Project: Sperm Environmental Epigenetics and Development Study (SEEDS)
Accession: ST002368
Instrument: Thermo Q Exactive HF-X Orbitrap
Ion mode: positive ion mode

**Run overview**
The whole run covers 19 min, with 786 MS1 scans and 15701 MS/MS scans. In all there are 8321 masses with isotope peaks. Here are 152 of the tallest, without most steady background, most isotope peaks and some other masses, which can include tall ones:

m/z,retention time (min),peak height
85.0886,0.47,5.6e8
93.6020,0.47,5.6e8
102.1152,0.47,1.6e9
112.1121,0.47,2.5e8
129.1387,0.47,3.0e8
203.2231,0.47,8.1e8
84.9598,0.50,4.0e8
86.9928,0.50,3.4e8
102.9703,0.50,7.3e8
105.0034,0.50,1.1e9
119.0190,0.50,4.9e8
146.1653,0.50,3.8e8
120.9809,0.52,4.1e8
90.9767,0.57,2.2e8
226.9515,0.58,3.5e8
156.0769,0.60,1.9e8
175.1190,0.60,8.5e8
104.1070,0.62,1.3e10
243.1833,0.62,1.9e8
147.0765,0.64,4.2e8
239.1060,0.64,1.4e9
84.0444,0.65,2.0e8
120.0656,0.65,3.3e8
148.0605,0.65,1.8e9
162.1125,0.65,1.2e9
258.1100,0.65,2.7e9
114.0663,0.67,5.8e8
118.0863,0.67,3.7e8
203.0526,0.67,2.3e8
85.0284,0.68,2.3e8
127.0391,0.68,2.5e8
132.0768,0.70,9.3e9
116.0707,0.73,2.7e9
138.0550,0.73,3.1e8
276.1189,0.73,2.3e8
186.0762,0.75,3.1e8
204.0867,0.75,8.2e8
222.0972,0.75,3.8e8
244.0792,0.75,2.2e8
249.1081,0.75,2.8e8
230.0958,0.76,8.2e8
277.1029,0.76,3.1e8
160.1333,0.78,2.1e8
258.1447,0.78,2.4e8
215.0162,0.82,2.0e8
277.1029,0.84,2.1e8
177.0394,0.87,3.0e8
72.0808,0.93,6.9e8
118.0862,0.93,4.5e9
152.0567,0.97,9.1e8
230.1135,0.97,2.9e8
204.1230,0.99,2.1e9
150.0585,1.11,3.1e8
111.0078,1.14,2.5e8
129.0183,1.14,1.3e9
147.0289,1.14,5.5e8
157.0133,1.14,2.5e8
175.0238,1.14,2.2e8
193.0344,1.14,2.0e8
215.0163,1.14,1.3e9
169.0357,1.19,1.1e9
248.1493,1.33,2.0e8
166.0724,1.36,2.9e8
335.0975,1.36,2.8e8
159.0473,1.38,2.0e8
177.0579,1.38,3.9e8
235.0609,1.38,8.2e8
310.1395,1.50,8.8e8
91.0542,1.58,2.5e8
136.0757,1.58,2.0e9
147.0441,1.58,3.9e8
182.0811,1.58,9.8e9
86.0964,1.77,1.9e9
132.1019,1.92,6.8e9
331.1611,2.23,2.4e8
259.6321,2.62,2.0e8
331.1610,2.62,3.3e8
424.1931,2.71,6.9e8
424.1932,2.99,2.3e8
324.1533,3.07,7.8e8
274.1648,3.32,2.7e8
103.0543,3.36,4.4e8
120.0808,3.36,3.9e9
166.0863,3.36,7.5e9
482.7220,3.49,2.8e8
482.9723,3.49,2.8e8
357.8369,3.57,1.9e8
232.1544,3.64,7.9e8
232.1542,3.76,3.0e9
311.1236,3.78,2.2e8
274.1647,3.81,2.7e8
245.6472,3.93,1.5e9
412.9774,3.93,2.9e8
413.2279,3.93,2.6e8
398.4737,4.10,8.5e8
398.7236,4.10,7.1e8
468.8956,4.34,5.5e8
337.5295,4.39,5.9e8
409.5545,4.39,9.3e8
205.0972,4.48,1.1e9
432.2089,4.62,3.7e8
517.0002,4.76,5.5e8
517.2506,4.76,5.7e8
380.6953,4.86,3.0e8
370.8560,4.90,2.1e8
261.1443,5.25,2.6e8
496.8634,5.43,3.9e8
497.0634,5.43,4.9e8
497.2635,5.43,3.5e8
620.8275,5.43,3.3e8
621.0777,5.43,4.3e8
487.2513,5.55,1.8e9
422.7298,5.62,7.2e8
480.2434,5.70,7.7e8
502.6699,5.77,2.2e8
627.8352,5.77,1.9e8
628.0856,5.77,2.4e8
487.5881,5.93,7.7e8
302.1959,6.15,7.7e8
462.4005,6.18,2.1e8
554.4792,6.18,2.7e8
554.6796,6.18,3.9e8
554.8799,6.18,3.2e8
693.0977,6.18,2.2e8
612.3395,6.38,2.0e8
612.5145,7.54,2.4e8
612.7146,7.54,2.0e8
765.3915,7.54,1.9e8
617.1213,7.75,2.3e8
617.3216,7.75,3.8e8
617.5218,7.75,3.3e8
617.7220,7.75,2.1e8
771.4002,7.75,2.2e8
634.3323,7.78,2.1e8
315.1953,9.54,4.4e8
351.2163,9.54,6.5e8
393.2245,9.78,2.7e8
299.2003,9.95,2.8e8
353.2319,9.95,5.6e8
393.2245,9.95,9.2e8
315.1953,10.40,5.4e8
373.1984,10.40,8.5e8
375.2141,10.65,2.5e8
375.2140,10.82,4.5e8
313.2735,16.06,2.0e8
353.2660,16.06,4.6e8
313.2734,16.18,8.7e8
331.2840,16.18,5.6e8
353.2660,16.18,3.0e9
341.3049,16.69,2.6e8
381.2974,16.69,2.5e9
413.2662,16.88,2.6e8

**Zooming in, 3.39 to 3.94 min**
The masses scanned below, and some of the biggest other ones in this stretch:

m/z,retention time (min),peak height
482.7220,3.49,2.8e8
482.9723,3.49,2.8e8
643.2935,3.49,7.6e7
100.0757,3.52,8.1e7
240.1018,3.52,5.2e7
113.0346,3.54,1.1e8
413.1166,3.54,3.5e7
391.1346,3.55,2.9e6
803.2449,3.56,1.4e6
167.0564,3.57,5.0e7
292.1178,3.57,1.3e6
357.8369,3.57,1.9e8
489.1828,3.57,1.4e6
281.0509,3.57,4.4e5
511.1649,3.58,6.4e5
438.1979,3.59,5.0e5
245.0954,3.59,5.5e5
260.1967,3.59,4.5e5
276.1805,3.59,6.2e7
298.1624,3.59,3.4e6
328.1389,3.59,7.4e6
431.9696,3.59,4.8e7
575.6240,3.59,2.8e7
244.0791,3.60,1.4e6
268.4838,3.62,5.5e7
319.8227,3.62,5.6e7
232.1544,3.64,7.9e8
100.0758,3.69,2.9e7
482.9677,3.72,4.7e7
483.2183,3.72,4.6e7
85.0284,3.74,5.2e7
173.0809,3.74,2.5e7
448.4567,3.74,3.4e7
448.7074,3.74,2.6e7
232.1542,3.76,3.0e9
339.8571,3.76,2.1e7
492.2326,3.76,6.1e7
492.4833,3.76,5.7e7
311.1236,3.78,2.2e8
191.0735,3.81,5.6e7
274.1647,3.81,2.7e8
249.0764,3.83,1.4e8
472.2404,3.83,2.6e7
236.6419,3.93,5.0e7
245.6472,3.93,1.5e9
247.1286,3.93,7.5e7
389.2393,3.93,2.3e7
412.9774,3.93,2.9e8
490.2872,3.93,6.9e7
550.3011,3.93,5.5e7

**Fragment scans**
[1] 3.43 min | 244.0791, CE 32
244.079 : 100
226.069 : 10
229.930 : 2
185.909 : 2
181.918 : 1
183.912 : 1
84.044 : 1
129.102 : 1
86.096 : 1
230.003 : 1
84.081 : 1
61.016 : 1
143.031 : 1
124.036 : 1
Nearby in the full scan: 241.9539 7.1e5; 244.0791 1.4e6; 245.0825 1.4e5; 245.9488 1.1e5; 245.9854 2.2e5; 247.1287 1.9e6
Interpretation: Peaks explained: 226.069 C8H13NNaO5+, 143.031 C4H8NaO4+, 86.096 C5H12N+, 84.081 C5H10N+, 84.044 C4H6NO+. C8H15NNaO6+; most likely C8H15NO6 as [M+Na]+. No structure assigned. (p = 0.96) Likely class: Organooxygen compounds.

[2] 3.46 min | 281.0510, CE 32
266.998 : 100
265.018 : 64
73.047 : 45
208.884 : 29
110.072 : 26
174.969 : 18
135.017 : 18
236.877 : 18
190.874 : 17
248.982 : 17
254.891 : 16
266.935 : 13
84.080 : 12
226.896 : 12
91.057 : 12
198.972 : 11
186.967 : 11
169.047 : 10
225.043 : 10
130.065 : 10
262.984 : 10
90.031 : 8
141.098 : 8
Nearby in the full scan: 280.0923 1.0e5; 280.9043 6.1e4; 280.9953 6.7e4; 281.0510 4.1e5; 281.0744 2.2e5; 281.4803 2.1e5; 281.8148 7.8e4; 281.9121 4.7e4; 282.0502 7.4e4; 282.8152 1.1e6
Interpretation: Likely siloxane background ion. (p = 0.95) The spectrum may be mixed.

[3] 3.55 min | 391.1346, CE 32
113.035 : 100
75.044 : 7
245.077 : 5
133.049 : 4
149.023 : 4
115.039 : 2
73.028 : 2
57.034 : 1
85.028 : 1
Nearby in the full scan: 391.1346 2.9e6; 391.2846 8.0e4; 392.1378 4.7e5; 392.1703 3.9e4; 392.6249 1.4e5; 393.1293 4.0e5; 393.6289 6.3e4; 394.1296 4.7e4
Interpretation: Assigned ions: 245.077 C9H13N2O6+, 133.049 C5H9O4+, 113.035 C4H5N2O2+, 75.044 C3H7O2+. C15H23N2O10+; most likely C15H22N2O10 as [M+H]+. No structure assigned. (p = 0.96)

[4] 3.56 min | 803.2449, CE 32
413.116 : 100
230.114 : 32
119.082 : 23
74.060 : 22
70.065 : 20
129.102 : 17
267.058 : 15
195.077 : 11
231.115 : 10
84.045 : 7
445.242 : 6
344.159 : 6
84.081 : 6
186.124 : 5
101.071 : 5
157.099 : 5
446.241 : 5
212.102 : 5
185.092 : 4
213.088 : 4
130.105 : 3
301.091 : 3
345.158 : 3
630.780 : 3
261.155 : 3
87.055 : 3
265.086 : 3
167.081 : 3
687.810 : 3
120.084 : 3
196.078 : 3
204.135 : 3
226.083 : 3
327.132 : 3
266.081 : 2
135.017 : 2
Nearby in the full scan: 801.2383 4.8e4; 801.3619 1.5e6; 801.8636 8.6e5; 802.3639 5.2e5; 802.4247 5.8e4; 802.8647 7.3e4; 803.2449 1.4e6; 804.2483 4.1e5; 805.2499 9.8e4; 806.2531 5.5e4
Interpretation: Small ions: 129.102 C6H13N2O+, 119.082 C4H11N2O2+, 84.045 C4H6NO+, 74.060 C3H8NO+, 70.065 C4H8N+. Formula: undetermined. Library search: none.

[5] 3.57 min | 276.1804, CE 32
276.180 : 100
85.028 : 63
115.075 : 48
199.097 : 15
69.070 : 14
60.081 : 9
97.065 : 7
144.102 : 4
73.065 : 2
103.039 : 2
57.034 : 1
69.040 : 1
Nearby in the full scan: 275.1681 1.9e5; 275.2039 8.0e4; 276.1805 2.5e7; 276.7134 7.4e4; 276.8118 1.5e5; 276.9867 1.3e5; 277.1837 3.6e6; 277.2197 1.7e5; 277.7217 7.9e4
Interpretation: Assigned ions: 199.097 C10H15O4+, 115.075 C6H11O2+, 85.028 C4H5O2+, 69.070 C5H9+. Lipid: CAR 6:0;O (C13H25NO5, [M+H]+).

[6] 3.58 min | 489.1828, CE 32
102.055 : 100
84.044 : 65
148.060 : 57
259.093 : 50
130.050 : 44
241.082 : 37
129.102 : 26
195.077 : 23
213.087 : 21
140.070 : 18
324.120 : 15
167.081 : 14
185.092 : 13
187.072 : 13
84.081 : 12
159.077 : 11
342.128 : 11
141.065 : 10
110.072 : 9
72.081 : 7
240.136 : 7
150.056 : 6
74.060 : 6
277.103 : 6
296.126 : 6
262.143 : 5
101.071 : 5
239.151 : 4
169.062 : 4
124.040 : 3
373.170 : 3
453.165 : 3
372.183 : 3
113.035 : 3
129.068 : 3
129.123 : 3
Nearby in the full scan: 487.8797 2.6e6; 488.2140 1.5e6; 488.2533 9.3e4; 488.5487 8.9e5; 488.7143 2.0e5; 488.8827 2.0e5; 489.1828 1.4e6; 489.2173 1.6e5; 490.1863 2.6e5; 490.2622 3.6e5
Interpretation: Assigned ions: 148.060 C5H10NO4+, 102.055 C4H8NO2+, 84.044 C4H6NO+. C19H29N4O11+; most likely C19H28N4O11 as [M+H]+. No structure assigned. (p = 0.84) The spectrum may be mixed.
Ranked candidates:
CC(O)C(NC(=O)C1CCC(=O)N1)C(=O)NC(CCC(=O)O)C(=O)NC(CCC(=O)O)C(=O)O as [M+H]+ (in silico) (0.08)
CC(O)C(NC(=O)C(N)CCC(=O)O)C(=O)NC(CCC(=O)O)C(=O)NC(CCC(=O)O)C(=O)O as [M+H-H2O]+ (in silico) (0.04)
something else (0.88)

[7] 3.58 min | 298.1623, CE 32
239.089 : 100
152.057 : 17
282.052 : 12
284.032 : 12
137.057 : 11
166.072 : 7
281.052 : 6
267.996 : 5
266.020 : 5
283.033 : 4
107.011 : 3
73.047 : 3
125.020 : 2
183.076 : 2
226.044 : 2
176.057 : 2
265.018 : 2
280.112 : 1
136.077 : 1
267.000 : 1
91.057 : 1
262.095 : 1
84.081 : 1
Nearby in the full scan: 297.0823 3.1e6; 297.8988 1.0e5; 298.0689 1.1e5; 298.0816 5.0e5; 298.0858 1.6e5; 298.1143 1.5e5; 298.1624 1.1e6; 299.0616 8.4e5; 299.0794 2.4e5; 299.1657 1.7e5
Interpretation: Elutes with scan 5, and the two masses fit one molecule, C13H25NO5, as [M+H]+ there and [M+Na]+ here. Neutral losses: C3H9N to 239.089. Tentatively the lipid CAR 6:0;O (C13H25NO5, [M+Na]+). This ion alone may not settle the call. (p = 0.74) The spectrum may be mixed.

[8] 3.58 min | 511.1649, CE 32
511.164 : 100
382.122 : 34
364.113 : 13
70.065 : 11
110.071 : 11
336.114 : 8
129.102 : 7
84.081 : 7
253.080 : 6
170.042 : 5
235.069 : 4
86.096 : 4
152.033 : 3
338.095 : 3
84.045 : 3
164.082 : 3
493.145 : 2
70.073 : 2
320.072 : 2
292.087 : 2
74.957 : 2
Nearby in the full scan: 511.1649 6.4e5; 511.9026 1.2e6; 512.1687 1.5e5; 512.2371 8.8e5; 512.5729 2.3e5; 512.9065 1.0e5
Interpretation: Neutral losses: C5H7NO3 to 382.122. C19H28N4NaO11+; most likely C19H28N4O11 as [M+Na]+. No structure assigned. This ion alone may not settle the call. (p = 0.78) The spectrum may be mixed.

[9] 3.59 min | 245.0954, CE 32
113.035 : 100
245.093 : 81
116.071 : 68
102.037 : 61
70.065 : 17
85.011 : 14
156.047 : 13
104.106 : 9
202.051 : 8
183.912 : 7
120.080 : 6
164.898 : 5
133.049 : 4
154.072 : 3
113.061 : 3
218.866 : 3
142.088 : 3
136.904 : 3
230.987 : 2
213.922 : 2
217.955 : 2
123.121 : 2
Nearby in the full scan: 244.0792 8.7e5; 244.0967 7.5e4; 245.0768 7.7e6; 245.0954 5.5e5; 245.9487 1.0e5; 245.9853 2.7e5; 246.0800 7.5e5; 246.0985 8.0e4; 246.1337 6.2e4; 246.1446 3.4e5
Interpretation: Small ions: 116.071 C5H10NO2+, 113.035 C4H5N2O2+, 70.065 C4H8N+. Formula candidates: C10H17N2O3S+ 0.31. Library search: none. The spectrum may be mixed.

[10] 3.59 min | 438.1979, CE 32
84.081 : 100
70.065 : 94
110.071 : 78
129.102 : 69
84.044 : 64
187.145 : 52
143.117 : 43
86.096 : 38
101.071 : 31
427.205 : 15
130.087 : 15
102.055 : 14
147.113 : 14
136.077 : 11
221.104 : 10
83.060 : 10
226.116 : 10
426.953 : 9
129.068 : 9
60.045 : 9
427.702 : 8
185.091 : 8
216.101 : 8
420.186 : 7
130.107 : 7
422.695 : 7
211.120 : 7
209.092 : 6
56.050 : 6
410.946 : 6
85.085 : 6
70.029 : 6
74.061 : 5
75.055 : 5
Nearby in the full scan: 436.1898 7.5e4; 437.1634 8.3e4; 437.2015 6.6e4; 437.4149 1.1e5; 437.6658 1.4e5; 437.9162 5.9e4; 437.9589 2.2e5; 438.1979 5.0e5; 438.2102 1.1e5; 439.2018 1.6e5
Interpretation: [M+H]+ of C19H27N5O7; a weak lead is NC(=O)CCC(N)C(=O)NC(CCC(N)=O)C(=O)NC(Cc1ccc(O)cc1)C(=O)O or something close to it. This scan alone may not settle the call. (p = 0.59) The spectrum may be mixed.

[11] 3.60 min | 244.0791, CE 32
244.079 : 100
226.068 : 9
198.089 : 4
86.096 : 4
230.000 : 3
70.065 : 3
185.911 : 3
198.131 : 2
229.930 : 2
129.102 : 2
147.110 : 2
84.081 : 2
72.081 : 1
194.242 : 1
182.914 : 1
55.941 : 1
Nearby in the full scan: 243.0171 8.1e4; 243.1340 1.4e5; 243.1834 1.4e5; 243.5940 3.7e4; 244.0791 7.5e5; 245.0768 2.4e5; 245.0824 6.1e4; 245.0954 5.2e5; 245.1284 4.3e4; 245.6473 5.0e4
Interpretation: Neutral losses: H2O to 226.068. Tentative composition C8H15NNaO6+.

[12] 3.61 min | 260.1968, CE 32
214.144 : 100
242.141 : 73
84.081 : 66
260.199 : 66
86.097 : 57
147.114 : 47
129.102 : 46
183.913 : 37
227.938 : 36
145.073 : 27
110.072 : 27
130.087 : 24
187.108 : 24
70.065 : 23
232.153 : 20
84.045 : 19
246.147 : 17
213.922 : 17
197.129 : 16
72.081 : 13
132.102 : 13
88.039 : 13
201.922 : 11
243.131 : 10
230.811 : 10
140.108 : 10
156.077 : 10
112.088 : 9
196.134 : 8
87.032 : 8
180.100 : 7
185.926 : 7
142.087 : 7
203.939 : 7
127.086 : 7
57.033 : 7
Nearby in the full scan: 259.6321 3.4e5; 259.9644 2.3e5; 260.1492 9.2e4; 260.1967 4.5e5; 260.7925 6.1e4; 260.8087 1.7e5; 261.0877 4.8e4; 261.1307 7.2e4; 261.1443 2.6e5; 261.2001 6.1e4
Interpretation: Small ions: 130.087 C6H12NO2+, 129.102 C6H13N2O+, 86.097 C5H12N+, 84.081 C5H10N+, 70.065 C4H8N+. Formula: undetermined. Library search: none. The spectrum may be mixed.

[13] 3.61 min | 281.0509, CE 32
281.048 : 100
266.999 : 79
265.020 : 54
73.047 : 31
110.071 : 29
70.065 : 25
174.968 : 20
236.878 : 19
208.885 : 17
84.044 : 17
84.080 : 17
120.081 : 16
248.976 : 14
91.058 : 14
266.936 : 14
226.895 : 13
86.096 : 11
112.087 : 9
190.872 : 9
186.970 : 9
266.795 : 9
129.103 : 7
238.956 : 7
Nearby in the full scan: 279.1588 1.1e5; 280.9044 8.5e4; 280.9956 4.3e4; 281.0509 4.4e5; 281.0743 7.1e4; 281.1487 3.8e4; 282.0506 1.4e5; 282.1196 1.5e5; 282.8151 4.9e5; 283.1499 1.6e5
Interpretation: Likely siloxane background ion. (p = 0.95)

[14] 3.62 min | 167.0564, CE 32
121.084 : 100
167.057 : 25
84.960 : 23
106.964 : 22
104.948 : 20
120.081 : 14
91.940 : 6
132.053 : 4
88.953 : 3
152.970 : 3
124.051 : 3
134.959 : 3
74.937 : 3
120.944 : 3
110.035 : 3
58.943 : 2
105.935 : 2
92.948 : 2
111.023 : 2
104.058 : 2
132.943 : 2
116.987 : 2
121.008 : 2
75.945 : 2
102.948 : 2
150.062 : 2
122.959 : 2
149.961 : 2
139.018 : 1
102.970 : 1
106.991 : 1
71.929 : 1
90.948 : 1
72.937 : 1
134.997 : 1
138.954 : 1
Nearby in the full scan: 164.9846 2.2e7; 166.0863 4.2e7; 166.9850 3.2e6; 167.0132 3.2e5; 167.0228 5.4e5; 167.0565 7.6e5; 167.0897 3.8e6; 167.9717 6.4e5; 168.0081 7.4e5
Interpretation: Ion formula C6H7N4O2+; adduct and structure open. This scan alone may not settle the call. Some main peaks are unassigned, so the spectrum may be mixed. The spectrum may be mixed.

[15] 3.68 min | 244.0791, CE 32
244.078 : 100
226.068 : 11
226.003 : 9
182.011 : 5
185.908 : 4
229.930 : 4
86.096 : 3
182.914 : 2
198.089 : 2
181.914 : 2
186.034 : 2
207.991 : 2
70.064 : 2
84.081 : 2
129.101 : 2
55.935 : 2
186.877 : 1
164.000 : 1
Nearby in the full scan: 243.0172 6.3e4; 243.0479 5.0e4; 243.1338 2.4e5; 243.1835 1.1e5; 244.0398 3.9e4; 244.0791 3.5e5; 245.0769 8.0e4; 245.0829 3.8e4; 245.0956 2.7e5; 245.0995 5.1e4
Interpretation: Neutral losses: H2O to 226.068. Ion formula C8H15NNaO6+; adduct and structure open. This scan alone may not settle the call.

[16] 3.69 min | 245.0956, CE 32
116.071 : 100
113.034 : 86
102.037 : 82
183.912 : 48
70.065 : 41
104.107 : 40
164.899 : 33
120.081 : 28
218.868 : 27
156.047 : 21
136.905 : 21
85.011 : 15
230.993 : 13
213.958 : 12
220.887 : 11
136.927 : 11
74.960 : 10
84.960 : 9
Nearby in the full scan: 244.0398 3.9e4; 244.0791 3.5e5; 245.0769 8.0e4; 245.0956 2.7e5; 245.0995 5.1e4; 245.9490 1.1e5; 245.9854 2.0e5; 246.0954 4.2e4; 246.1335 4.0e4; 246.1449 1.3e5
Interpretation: Small ions: 120.081 C8H10N+, 116.071 C5H10NO2+, 113.034 C4H5N2O2+, 104.107 C5H14NO+, 70.065 C4H8N+. Formula candidates: C10H17N2O3S+ 0.36. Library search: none.

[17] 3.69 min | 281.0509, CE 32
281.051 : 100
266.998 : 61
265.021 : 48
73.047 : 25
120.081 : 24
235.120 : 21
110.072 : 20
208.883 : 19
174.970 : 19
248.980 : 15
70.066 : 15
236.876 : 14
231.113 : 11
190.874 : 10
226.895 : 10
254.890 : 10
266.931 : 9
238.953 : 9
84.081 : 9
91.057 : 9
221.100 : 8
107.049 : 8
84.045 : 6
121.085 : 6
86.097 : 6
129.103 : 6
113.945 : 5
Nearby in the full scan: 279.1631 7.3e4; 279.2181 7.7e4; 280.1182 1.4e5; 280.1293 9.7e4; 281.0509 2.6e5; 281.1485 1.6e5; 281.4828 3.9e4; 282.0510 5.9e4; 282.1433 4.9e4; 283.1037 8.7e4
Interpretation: Likely siloxane background ion. (p = 0.95)

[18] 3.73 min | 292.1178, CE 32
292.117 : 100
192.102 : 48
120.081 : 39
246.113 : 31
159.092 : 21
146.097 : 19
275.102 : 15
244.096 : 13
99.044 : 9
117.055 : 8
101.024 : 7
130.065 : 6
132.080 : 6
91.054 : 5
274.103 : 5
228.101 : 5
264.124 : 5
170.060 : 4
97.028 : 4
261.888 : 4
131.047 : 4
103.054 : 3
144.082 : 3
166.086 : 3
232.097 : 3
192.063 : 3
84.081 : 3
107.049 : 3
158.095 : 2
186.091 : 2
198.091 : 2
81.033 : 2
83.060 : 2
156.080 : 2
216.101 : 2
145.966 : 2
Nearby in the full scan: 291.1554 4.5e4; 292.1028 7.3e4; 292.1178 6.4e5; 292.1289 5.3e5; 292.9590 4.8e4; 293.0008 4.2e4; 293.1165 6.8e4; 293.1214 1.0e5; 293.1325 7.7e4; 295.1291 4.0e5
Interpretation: Assigned ions: 246.113 C14H16NO3+, 192.102 C11H14NO2+, 146.097 C10H12N+, 120.081 C8H10N+. Ion formula C15H18NO5+; adduct and structure open. (p = 0.98)

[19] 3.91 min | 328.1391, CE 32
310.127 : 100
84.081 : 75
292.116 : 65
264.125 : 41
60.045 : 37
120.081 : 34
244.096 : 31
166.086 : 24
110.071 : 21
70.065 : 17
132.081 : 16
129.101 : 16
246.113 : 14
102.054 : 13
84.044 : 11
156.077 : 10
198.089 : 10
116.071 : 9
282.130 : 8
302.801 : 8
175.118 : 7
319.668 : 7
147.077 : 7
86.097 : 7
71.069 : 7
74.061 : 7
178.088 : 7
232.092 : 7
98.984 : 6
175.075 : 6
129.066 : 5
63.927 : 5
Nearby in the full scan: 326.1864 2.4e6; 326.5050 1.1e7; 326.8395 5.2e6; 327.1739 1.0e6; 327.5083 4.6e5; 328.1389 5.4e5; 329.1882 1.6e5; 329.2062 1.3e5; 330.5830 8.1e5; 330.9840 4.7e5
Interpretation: Neutral losses: C6H10O5 to 166.086. Assigned ions: 244.096 C14H14NO3+, 166.086 C9H12NO2+, 120.081 C8H10N+, 84.081 C5H10N+, 70.065 C4H8N+, 60.045 C2H6NO+. C15H22NO7+; most likely C15H21NO7 as [M+H]+. No structure assigned. (p = 0.82).
Ranked candidates for C15H21NO7 [M+H]+:
O=CC(NC(Cc1ccccc1)C(=O)O)C(O)C(O)C(O)CO (0.13)
something else (0.87)

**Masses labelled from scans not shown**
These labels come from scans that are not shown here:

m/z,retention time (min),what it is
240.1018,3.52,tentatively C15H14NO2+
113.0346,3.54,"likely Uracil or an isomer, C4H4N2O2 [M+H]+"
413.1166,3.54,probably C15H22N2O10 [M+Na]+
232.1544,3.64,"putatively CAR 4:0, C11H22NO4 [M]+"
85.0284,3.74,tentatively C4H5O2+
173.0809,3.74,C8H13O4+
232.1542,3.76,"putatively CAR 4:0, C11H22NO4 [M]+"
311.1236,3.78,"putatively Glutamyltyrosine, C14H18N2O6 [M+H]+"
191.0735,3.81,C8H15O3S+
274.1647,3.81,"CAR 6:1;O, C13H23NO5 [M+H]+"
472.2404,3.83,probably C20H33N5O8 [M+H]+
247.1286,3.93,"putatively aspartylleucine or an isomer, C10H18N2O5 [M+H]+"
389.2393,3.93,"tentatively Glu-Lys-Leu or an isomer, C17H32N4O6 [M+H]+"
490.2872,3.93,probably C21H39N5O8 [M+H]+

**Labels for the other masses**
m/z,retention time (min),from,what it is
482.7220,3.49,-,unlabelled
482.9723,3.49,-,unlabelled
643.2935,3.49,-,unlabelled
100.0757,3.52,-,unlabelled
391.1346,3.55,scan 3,probably C15H22N2O10 [M+H]+
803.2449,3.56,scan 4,unlabelled
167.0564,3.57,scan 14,probably C6H7N4O2+ (the spectrum may be mixed)
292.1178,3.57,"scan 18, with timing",probably [M+H-2H2O]+ of the molecule that gives 328.1389 (C15H21NO7)
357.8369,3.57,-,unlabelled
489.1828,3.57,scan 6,probably C19H28N4O11 [M+H]+ (the spectrum may be mixed)
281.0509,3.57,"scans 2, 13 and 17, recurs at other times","probably a siloxane background ion (perhaps background, or a peak's tail)"
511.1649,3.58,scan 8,probably C19H28N4O11 [M+Na]+ (the spectrum may be mixed)
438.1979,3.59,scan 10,"tentatively NC(=O)CCC(N)C(=O)NC(CCC(N)=O)C(=O)NC(Cc1ccc(O)cc1)C(=O)O or an isomer, C19H27N5O7 [M+H]+ (the spectrum may be mixed)"
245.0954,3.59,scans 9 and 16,unlabelled
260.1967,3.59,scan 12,unlabelled
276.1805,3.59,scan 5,"CAR 6:0;O, C13H25NO5 [M+H]+"
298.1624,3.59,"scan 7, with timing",probably [M+Na]+ of the molecule that gives 276.1805 (CAR 6:0;O)
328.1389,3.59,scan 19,probably C15H21NO7 [M+H]+
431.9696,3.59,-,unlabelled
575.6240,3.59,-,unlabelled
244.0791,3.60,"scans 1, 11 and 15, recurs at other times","probably C8H15NO6 [M+Na]+ (perhaps background, or a peak's tail)"
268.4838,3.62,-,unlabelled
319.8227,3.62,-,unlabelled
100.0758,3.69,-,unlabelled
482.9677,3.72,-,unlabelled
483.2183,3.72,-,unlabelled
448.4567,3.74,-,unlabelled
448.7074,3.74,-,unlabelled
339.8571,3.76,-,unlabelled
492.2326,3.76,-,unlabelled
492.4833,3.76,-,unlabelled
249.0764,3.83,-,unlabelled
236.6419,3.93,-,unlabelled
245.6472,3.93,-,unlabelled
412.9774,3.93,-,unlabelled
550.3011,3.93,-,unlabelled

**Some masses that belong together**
- At 3.59 min, 2 masses probably come from one molecule, CAR 6:0;O (C13H25NO5): 276.1805 [M+H]+ and 298.1624 [M+Na]+.
- At 3.59 min, 2 masses probably come from one molecule, C15H21NO7: 328.1389 [M+H]+ and 292.1178 [M+H-2H2O]+.